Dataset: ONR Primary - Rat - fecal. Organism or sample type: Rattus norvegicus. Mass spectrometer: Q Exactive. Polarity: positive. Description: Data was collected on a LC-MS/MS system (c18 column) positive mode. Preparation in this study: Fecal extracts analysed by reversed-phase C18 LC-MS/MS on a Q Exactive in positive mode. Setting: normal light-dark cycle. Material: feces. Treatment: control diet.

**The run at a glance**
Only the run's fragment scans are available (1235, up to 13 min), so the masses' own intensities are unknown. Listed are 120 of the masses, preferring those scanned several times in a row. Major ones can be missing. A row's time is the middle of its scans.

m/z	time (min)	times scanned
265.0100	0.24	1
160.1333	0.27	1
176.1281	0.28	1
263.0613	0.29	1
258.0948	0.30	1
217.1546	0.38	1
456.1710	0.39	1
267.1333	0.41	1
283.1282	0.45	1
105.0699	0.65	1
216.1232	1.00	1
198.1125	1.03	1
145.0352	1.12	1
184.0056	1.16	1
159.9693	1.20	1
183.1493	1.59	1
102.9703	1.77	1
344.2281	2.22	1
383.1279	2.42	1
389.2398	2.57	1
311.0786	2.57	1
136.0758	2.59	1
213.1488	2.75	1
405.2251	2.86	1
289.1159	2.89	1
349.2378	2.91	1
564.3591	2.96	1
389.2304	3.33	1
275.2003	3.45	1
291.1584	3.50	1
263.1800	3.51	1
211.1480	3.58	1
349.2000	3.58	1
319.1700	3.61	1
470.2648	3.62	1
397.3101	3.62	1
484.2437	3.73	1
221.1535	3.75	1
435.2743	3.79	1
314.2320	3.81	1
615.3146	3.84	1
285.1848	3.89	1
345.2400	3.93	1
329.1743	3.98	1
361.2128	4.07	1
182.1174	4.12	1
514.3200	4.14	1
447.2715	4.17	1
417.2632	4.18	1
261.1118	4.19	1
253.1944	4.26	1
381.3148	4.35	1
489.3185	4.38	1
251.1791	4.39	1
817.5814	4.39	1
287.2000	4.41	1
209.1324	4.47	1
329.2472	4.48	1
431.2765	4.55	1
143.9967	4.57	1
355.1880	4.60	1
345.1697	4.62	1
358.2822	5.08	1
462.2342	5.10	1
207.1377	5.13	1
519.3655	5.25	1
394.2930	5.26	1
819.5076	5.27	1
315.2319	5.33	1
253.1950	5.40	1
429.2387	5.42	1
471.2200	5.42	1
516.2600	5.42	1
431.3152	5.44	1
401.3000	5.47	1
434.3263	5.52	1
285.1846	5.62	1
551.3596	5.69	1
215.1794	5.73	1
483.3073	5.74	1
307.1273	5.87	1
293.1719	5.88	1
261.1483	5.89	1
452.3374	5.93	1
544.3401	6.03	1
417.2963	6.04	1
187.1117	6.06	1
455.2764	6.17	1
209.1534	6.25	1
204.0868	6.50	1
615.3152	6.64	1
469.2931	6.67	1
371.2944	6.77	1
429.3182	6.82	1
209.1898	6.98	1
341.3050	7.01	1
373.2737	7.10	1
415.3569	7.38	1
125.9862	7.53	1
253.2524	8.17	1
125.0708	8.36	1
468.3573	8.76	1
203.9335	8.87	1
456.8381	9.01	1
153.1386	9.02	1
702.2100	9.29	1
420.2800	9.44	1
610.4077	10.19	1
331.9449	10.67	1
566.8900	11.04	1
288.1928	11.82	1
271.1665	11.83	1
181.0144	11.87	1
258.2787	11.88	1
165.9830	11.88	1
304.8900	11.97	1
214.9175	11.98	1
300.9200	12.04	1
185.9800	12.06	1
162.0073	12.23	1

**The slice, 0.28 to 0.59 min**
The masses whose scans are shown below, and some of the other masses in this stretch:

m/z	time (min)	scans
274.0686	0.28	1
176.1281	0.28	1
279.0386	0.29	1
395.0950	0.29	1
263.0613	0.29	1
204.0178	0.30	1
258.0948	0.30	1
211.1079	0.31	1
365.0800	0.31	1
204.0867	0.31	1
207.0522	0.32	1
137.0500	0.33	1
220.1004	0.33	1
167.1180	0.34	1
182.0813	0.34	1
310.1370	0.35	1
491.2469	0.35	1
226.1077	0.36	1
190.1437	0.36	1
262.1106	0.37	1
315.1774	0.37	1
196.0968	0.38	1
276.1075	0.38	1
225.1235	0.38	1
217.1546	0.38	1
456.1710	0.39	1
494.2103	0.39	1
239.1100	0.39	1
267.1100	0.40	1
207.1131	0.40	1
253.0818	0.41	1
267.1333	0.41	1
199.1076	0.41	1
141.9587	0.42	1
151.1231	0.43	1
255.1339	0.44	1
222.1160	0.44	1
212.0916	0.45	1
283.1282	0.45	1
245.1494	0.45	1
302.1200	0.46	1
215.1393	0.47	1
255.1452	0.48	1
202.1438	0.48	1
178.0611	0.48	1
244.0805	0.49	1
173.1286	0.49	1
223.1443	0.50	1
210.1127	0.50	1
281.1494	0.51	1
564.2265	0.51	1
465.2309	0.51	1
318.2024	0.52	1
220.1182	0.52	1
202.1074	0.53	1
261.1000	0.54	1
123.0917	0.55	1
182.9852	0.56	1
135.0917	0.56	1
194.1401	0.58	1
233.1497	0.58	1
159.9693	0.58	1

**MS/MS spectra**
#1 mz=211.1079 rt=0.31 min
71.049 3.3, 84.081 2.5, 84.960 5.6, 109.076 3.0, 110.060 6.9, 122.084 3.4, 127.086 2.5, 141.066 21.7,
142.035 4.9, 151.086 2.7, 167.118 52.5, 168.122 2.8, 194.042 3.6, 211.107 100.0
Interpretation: Composition C10H15N2O3+; not identified further. This scan alone may not settle the call.
Peak assignments:
- 71.049: C4H7O+
- 84.081: C5H10N+
- 109.076: C6H9N2+
- 110.060: C6H8NO+
- 127.086: C6H11N2O+
- 141.066: C6H9N2O2+
- 151.086: C8H11N2O+
- 167.118: C9H15N2O+
- 211.107: C10H15N2O3+ precursor

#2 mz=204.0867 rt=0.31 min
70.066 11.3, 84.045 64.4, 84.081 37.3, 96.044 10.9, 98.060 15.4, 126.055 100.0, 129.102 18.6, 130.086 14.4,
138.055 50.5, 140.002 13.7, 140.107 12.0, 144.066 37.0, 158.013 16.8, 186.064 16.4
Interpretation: Likely N-acetylglucosamine, CC(=O)NC1C(O)OC(CO)C(O)C1O (C8H15NO6, [M+H-H2O]+).
Peak assignments:
- 70.066: C4H8N+
- 84.045: C4H6NO+
- 84.081: C5H10N+
- 96.044: C5H6NO+
- 98.060: C5H8NO+
- 126.055: C6H8NO2+
- 130.086: C6H12NO2+
- 138.055: C7H8NO2+
- 144.066: C6H10NO3+
Chance of each structure:
- N-acetylglucosamine, CC(=O)NC1C(O)OC(CO)C(O)C1O as [M+H-H2O]+ (73%)
- N-Acetyl-D-Mannosamine, CC(=O)NC(C=O)C(O)C(O)C(O)CO as [M+H-H2O]+ (6%)
- CC1=NC2C(O1)OC(CO)C(O)C2O as [M+H]+ (3%)
- something else (18%)

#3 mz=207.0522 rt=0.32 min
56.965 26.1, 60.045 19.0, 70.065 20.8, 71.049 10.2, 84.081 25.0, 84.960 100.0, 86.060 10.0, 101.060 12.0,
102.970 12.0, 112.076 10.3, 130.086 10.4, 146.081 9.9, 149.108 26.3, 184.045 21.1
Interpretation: Fragments with one fitting formula: 146.081 C6H12NO3+, 130.086 C6H12NO2+, 112.076 C6H10NO+, 101.060 C5H9O2+, 86.060 C4H8NO+, 84.081 C5H10N+, 71.049 C4H7O+, 70.065 C4H8N+, 60.045 C2H6NO+. Often a marker: 84.081 (lysine or pipecolate immonium), 70.065 (proline immonium); isomers are possible.

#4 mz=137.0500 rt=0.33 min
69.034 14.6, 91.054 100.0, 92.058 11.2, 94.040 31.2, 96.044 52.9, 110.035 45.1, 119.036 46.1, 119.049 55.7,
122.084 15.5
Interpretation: Not annotated.

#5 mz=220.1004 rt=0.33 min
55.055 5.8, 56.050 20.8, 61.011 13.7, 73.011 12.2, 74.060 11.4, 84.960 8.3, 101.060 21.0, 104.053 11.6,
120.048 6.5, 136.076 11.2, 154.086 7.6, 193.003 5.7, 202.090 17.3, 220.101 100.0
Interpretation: C9H18NO3S+; most likely C9H17NO3S as [M+H]+. No structure assigned. Class: Carboxylic acids and derivatives.
Peak assignments:
- 55.055: C4H7+
- 56.050: C3H6N+
- 61.011: C2H5S+
- 73.011: C3H5S+
- 74.060: C3H8NO+
- 101.060: C5H9O2+
- 104.053: C4H10NS+
- 120.048: C4H10NOS+
- 136.076: C8H10NO+
- 154.086: C8H12NO2+
- 202.090: C9H16NO2S+
- 220.101: C9H18NO3S+ precursor

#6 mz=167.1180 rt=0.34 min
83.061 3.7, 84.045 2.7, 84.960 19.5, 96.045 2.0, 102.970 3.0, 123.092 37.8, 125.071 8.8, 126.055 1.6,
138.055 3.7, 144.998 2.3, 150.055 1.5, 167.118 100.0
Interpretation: Composition C9H15N2O+; not identified further. This scan alone may not settle the call.
Peak assignments:
- 83.061: C4H7N2+
- 84.045: C4H6NO+
- 96.045: C5H6NO+
- 123.092: C7H11N2+
- 125.071: C6H9N2O+
- 167.118: C9H15N2O+ precursor

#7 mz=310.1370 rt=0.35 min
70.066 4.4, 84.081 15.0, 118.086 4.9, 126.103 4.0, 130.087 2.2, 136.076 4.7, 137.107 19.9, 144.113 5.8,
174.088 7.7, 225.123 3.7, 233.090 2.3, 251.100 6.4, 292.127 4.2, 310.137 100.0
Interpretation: Ion formula probably C12H21N3NaO5+. Another ion of the same compound would help confirm this.
Peak assignments:
- 70.066: C4H8N+
- 84.081: C5H10N+
- 118.086: C5H12NO2+
- 126.103: C6H12N3+
- 130.087: C6H12NO2+
- 136.076: C8H10NO+
- 137.107: C8H13N2+
- 144.113: C6H14N3O+
- 174.088: C6H12N3O3+
- 225.123: C11H17N2O3+
- 233.090: C10H14N2NaO3+
- 251.100: C10H16N2NaO4+
- 292.127: C12H19N3NaO4+
- 310.137: C12H21N3NaO5+ precursor

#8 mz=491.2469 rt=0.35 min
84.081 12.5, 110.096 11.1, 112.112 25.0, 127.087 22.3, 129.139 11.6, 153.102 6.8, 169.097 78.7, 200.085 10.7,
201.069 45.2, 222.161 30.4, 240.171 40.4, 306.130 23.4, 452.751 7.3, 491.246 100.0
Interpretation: Fragments with one fitting formula: 169.097 C8H13N2O2+, 129.139 C7H17N2+, 127.087 C6H11N2O+, 112.112 C7H14N+, 110.096 C7H12N+, 84.081 C5H10N+. Often a marker: 84.081 (lysine or pipecolate immonium); isomers are possible. Formula candidates: C28H35N4O2S+, score 0.08.

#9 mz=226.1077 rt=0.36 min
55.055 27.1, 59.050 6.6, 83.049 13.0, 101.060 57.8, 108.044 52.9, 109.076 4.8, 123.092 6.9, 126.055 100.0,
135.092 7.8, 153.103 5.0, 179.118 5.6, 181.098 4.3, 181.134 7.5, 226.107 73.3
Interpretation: C11H16NO4+; most likely C11H15NO4 as [M+H]+. No structure assigned.
Peak assignments:
- 55.055: C4H7+
- 59.050: C3H7O+
- 83.049: C5H7O+
- 101.060: C5H9O2+
- 108.044: C6H6NO+
- 126.055: C6H8NO2+
- 226.107: C11H16NO4+ precursor
Chance of each structure for C11H15NO4 [M+H]+:
- 5-(3-hydroxy-2-methyl-4-oxo-1-pyridinyl)pentanoic acid, Cc1c(O)c(=O)ccn1CCCCC(=O)O (24%)
- something else (76%)

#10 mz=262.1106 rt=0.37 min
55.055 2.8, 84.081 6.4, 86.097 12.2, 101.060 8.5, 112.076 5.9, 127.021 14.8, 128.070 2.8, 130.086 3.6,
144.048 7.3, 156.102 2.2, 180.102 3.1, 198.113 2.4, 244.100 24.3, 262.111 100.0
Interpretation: Composition C11H20NO4S+; not identified further. This scan alone may not settle the call.
Peak assignments:
- 55.055: C4H7+
- 84.081: C5H10N+
- 86.097: C5H12N+
- 101.060: C5H9O2+
- 112.076: C6H10NO+
- 127.021: C6H7OS+
- 128.070: C6H10NO2+
- 130.086: C6H12NO2+
- 144.048: C6H10NOS+
- 156.102: C8H14NO2+
- 180.102: C10H14NO2+
- 198.113: C10H16NO3+
- 244.100: C11H18NO3S+
- 262.111: C11H20NO4S+ precursor

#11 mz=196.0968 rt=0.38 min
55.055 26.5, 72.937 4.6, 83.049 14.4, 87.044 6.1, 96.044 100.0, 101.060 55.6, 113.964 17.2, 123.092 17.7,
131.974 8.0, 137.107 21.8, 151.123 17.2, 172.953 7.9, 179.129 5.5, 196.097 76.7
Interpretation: C10H14NO3+; most likely C10H13NO3 as [M+H]+. No structure assigned.
Peak assignments:
- 55.055: C4H7+
- 83.049: C5H7O+
- 87.044: C4H7O2+
- 96.044: C5H6NO+
- 101.060: C5H9O2+
- 196.097: C10H14NO3+ precursor
Chance of each structure for C10H13NO3 [M+H]+:
- 5-(4-oxo-1-pyridinyl)pentanoic acid, O=C(O)CCCCn1ccc(=O)cc1 (10%)
- something else (90%)

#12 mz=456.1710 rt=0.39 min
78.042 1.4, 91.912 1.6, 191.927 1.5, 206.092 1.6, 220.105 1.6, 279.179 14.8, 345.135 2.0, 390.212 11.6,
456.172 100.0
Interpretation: C17H31N5NaO4S2+; most likely C17H31N5O4S2 as [M+Na]+. No structure assigned. Another ion of the same compound would help confirm this.
Peak assignments:
- 206.092: C10H12N3O2+
- 279.179: C12H24N4NaO2+
- 390.212: C17H29N5NaO4+
- 456.172: C17H31N5NaO4S2+ precursor

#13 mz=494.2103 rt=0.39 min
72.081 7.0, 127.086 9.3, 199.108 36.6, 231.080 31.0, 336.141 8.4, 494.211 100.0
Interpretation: Fragments with one fitting formula: 72.081 C4H10N+. Formula candidates: C27H32N3O4S+, score 0.42.

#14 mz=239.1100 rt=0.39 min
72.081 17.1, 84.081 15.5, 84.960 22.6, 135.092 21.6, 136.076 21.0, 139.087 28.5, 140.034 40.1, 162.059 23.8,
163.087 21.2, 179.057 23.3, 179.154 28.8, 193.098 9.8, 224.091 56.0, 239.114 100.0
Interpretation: Fragments with one fitting formula: 139.087 C7H11N2O+, 84.081 C5H10N+, 72.081 C4H10N+. Often a marker: 84.081 (lysine or pipecolate immonium); isomers are possible.

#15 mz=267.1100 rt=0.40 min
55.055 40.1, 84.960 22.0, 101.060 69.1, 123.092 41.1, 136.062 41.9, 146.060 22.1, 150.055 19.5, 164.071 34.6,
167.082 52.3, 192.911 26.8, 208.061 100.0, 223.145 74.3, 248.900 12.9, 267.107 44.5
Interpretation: Fragments with one fitting formula: 167.082 C8H11N2O2+, 136.062 C5H6N5+, 123.092 C7H11N2+, 101.060 C5H9O2+, 55.055 C4H7+. Often a marker: 136.062 (protonated adenine); isomers are possible.

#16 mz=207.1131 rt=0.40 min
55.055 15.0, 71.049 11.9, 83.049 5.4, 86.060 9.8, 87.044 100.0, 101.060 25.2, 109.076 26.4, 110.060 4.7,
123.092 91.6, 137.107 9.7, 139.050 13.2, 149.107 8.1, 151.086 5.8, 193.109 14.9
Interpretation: Composition C11H15N2O2+; not identified further. Another ion of the same compound would help confirm this.
Peak assignments:
- 55.055: C4H7+
- 71.049: C4H7O+
- 83.049: C5H7O+
- 86.060: C4H8NO+
- 87.044: C4H7O2+
- 101.060: C5H9O2+
- 109.076: C6H9N2+
- 110.060: C6H8NO+
- 123.092: C7H11N2+
- 137.107: C8H13N2+
- 139.050: C6H7N2O2+
- 149.107: C9H13N2+
- 151.086: C8H11N2O+

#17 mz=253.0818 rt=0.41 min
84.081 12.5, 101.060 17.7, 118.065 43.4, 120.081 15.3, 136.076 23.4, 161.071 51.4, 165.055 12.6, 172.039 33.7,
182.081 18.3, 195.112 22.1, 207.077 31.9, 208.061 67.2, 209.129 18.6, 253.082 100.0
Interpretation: C11H13N2O5+; most likely C11H12N2O5 as [M+H]+. No structure assigned.
Peak assignments:
- 84.081: C5H10N+
- 101.060: C5H9O2+
- 118.065: C8H8N+
- 120.081: C8H10N+
- 136.076: C8H10NO+
- 161.071: C9H9N2O+
- 165.055: C9H9O3+
- 172.039: C10H6NO2+
- 182.081: C9H12NO3+
- 207.077: C10H11N2O3+
- 208.061: C10H10NO4+
- 253.082: C11H13N2O5+ precursor

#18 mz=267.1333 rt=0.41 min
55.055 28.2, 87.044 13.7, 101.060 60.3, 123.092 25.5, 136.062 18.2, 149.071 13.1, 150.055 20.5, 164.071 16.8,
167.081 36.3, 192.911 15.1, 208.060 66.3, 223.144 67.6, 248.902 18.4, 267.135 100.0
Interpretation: Ion formula probably C13H19N2O4+. Another ion of the same compound would help confirm this.
Peak assignments:
- 55.055: C4H7+
- 87.044: C4H7O2+
- 101.060: C5H9O2+
- 123.092: C7H11N2+
- 149.071: C8H9N2O+
- 150.055: C8H8NO2+
- 164.071: C9H10NO2+
- 167.081: C8H11N2O2+
- 208.060: C10H10NO4+
- 223.144: C12H19N2O2+
- 267.135: C13H19N2O4+ precursor

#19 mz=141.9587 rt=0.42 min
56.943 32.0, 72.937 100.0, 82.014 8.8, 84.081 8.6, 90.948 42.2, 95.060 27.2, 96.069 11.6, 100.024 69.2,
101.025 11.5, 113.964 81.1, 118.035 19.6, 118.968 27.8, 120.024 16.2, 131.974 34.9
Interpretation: Reads as inorganic or metal-containing ion.

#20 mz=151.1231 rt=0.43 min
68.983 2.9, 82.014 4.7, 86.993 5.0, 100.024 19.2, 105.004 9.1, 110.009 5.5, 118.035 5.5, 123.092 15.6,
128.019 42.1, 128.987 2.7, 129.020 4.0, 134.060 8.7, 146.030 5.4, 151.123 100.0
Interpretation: Composition C9H15N2+; not identified further. This scan alone may not settle the call.

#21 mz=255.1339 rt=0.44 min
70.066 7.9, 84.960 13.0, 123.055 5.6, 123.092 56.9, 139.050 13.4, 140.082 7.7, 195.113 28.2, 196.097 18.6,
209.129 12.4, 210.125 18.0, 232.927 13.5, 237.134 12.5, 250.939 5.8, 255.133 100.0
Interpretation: Neutral losses: CH2O2 to 209.129, C2H4O2 to 195.113, C5H8O4 to 123.092. Formula candidates: C12H19N2O4+, score 0.75. Top candidate: [M+H]+ of C12H18N2O4. Under C12H19N2O4+: assigned product ions: 209.129 C11H17N2O2+, 196.097 C10H14NO3+, 195.113 C10H15N2O2+, 139.050 C6H7N2O2+, 123.092 C7H11N2+, 123.055 C6H7N2O+, 70.066 C4H8N+.

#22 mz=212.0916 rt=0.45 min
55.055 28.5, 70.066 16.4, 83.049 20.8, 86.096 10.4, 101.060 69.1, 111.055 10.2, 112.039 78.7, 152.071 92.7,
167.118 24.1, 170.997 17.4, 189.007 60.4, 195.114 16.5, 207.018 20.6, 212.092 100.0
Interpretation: C10H14NO4+; most likely C10H13NO4 as [M+H]+. No structure assigned.
Peak assignments:
- 55.055: C4H7+
- 70.066: C4H8N+
- 83.049: C5H7O+
- 101.060: C5H9O2+
- 112.039: C5H6NO2+
- 152.071: C8H10NO2+
- 212.092: C10H14NO4+ precursor

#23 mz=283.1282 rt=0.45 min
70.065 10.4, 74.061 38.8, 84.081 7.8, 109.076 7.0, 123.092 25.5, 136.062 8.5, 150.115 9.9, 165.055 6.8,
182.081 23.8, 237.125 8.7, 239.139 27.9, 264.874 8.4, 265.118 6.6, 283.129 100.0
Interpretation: [M+H]+ of C13H18N2O5; probably Thr-Tyr, CC(O)C(N)C(=O)NC(Cc1ccc(O)cc1)C(=O)O or a near isomer.
Peak assignments:
- 70.065: C4H8N+
- 74.061: C3H8NO+
- 84.081: C5H10N+
- 109.076: C6H9N2+
- 123.092: C7H11N2+
- 150.115: C9H14N2+•
- 165.055: C9H9O3+
- 182.081: C9H12NO3+
- 237.125: C12H17N2O3+
- 239.139: C12H19N2O3+
- 265.118: C13H17N2O4+
- 283.129: C13H19N2O5+ precursor

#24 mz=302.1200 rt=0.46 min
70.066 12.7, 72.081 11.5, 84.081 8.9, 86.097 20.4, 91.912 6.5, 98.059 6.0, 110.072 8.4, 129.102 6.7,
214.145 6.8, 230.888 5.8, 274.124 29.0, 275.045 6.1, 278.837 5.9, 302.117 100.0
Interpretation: Fragments with one fitting formula: 86.097 C5H12N+, 84.081 C5H10N+, 72.081 C4H10N+, 70.066 C4H8N+. Often a marker: 86.097 (leucine or isoleucine immonium), 84.081 (lysine or pipecolate immonium), 70.066 (proline immonium); isomers are possible.

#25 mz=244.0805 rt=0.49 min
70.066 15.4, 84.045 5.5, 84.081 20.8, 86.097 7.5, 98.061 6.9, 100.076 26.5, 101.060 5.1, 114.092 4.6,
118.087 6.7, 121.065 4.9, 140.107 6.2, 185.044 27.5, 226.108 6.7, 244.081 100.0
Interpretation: Ion formula probably C8H15NNaO6+. This scan alone may not settle the call.
Peak assignments:
- 70.066: C4H8N+
- 84.045: C4H6NO+
- 84.081: C5H10N+
- 86.097: C5H12N+
- 98.061: C5H8NO+
- 100.076: C5H10NO+
- 101.060: C5H9O2+
- 114.092: C6H12NO+
- 118.087: C5H12NO2+
- 121.065: C8H9O+
- 185.044: C8H9O5+
- 244.081: C8H15NNaO6+ precursor
Chance of each structure for C8H15NO6 [M+Na]+:
- N-acetylglucosamine, CC(=O)NC1C(O)OC(CO)C(O)C1O (11%)
- CN(C=O)C1C(O)OC(CO)C(O)C1O (6%)
- N-Acetyl-D-Mannosamine, CC(=O)NC(C=O)C(O)C(O)C(O)CO (4%)
- something else (79%)

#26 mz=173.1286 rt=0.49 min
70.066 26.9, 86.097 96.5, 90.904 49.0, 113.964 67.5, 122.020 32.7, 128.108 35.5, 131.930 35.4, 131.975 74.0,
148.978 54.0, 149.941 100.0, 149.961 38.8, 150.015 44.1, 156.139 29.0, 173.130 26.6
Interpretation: Composition C8H17N2O2+; not identified further. This scan alone may not settle the call. Much of the strong signal is not assigned to this ion.

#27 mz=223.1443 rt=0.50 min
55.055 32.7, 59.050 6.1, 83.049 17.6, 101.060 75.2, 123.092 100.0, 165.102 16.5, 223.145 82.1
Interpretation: Ion formula probably C12H19N2O2+.
Peak assignments:
- 55.055: C4H7+
- 59.050: C3H7O+
- 83.049: C5H7O+
- 101.060: C5H9O2+
- 123.092: C7H11N2+
- 165.102: C9H13N2O+
- 223.145: C12H19N2O2+ precursor

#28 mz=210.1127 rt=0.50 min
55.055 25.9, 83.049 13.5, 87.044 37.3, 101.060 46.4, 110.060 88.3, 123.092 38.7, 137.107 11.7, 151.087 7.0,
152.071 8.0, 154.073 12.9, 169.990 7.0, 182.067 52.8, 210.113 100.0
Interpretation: C11H16NO3+; most likely C11H15NO3 as [M+H]+. No structure assigned.
Peak assignments:
- 55.055: C4H7+
- 83.049: C5H7O+
- 87.044: C4H7O2+
- 101.060: C5H9O2+
- 110.060: C6H8NO+
- 152.071: C8H10NO2+
- 210.113: C11H16NO3+ precursor

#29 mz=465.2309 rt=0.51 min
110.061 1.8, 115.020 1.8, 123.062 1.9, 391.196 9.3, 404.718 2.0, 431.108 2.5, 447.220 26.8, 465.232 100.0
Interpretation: Neutral losses: H2O to 447.220. Fragments with one fitting formula: 110.061 C6H8NO+.

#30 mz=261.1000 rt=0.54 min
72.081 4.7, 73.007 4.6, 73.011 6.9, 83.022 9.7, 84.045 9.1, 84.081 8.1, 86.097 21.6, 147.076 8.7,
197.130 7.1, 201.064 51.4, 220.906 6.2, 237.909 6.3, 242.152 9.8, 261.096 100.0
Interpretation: Fragments with one fitting formula: 86.097 C5H12N+, 84.081 C5H10N+, 84.045 C4H6NO+, 72.081 C4H10N+. Often a marker: 86.097 (leucine or isoleucine immonium), 84.081 (lysine or pipecolate immonium), 84.045 (glutamate or glutamine fragment); isomers are possible.

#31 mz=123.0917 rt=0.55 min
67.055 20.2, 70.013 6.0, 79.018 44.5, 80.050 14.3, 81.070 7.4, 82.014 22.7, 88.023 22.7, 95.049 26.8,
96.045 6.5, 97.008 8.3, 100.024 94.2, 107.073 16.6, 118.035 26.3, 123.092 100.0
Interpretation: Fragments with one fitting formula: 81.070 C6H9+, 80.050 C5H6N+, 67.055 C5H7+.

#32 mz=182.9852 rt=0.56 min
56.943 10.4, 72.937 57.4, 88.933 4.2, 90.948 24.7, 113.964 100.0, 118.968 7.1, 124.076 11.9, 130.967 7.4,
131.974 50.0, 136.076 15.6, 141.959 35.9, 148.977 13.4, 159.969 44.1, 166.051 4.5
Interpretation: Reads as inorganic or metal-containing ion.

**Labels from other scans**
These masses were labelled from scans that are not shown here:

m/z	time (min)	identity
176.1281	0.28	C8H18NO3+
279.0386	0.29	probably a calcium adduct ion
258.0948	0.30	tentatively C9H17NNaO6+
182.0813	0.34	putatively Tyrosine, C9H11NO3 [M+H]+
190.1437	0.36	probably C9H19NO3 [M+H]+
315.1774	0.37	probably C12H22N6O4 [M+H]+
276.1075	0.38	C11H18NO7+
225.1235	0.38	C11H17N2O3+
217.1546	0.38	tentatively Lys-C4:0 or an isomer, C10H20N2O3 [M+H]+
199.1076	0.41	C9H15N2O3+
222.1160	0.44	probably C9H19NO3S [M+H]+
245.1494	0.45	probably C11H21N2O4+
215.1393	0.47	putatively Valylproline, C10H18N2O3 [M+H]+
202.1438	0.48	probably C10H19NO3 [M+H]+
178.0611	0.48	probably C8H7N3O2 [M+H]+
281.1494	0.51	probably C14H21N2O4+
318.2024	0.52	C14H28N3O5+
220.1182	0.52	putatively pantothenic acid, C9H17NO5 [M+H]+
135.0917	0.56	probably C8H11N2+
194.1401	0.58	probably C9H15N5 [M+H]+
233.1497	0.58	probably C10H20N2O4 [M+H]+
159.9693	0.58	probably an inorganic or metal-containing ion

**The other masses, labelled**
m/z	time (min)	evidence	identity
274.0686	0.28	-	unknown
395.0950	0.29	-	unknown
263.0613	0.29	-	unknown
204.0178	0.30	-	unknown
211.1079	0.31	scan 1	probably C10H15N2O3+
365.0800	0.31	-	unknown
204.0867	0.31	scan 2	likely N-acetylglucosamine, C8H15NO6 [M+H-H2O]+
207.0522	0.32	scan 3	unknown
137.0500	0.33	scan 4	unknown
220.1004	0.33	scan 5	probably C9H17NO3S [M+H]+
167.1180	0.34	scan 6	probably C9H15N2O+
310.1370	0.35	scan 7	tentatively C12H21N3NaO5+
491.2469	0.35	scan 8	unknown
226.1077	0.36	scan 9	probably C11H15NO4 [M+H]+
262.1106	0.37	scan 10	probably C11H20NO4S+
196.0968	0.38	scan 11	probably C10H13NO3 [M+H]+
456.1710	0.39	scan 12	probably C17H31N5O4S2 [M+Na]+
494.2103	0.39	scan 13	unknown
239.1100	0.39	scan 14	unknown
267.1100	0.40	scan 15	unknown
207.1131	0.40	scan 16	probably C11H15N2O2+
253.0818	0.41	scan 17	probably C11H12N2O5 [M+H]+
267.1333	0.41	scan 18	tentatively C13H19N2O4+
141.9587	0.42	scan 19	probably an inorganic or metal-containing ion
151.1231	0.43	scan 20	probably C9H15N2+
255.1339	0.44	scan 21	unknown
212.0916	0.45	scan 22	probably C10H13NO4 [M+H]+
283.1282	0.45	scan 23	likely Thr-Tyr or an isomer, C13H18N2O5 [M+H]+
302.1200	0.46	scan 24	unknown
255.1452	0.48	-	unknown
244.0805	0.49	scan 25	tentatively C8H15NNaO6+
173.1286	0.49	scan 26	probably C8H17N2O2+ (the spectrum may be mixed)
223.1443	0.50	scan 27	tentatively C12H19N2O2+
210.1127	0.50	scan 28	probably C11H15NO3 [M+H]+
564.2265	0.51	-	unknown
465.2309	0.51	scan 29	unknown
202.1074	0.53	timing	probably [M+H-H2O]+ of the molecule that gives 220.1182 (putatively pantothenic acid)
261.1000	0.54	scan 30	unknown
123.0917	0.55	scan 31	unknown
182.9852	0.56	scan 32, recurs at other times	probably an inorganic or metal-containing ion (perhaps background, or a peak's tail)

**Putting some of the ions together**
- At 0.52 min, 2 masses probably come from one molecule, putatively pantothenic acid (C9H17NO5): 220.1182 [M+H]+ and 202.1074 [M+H-H2O]+.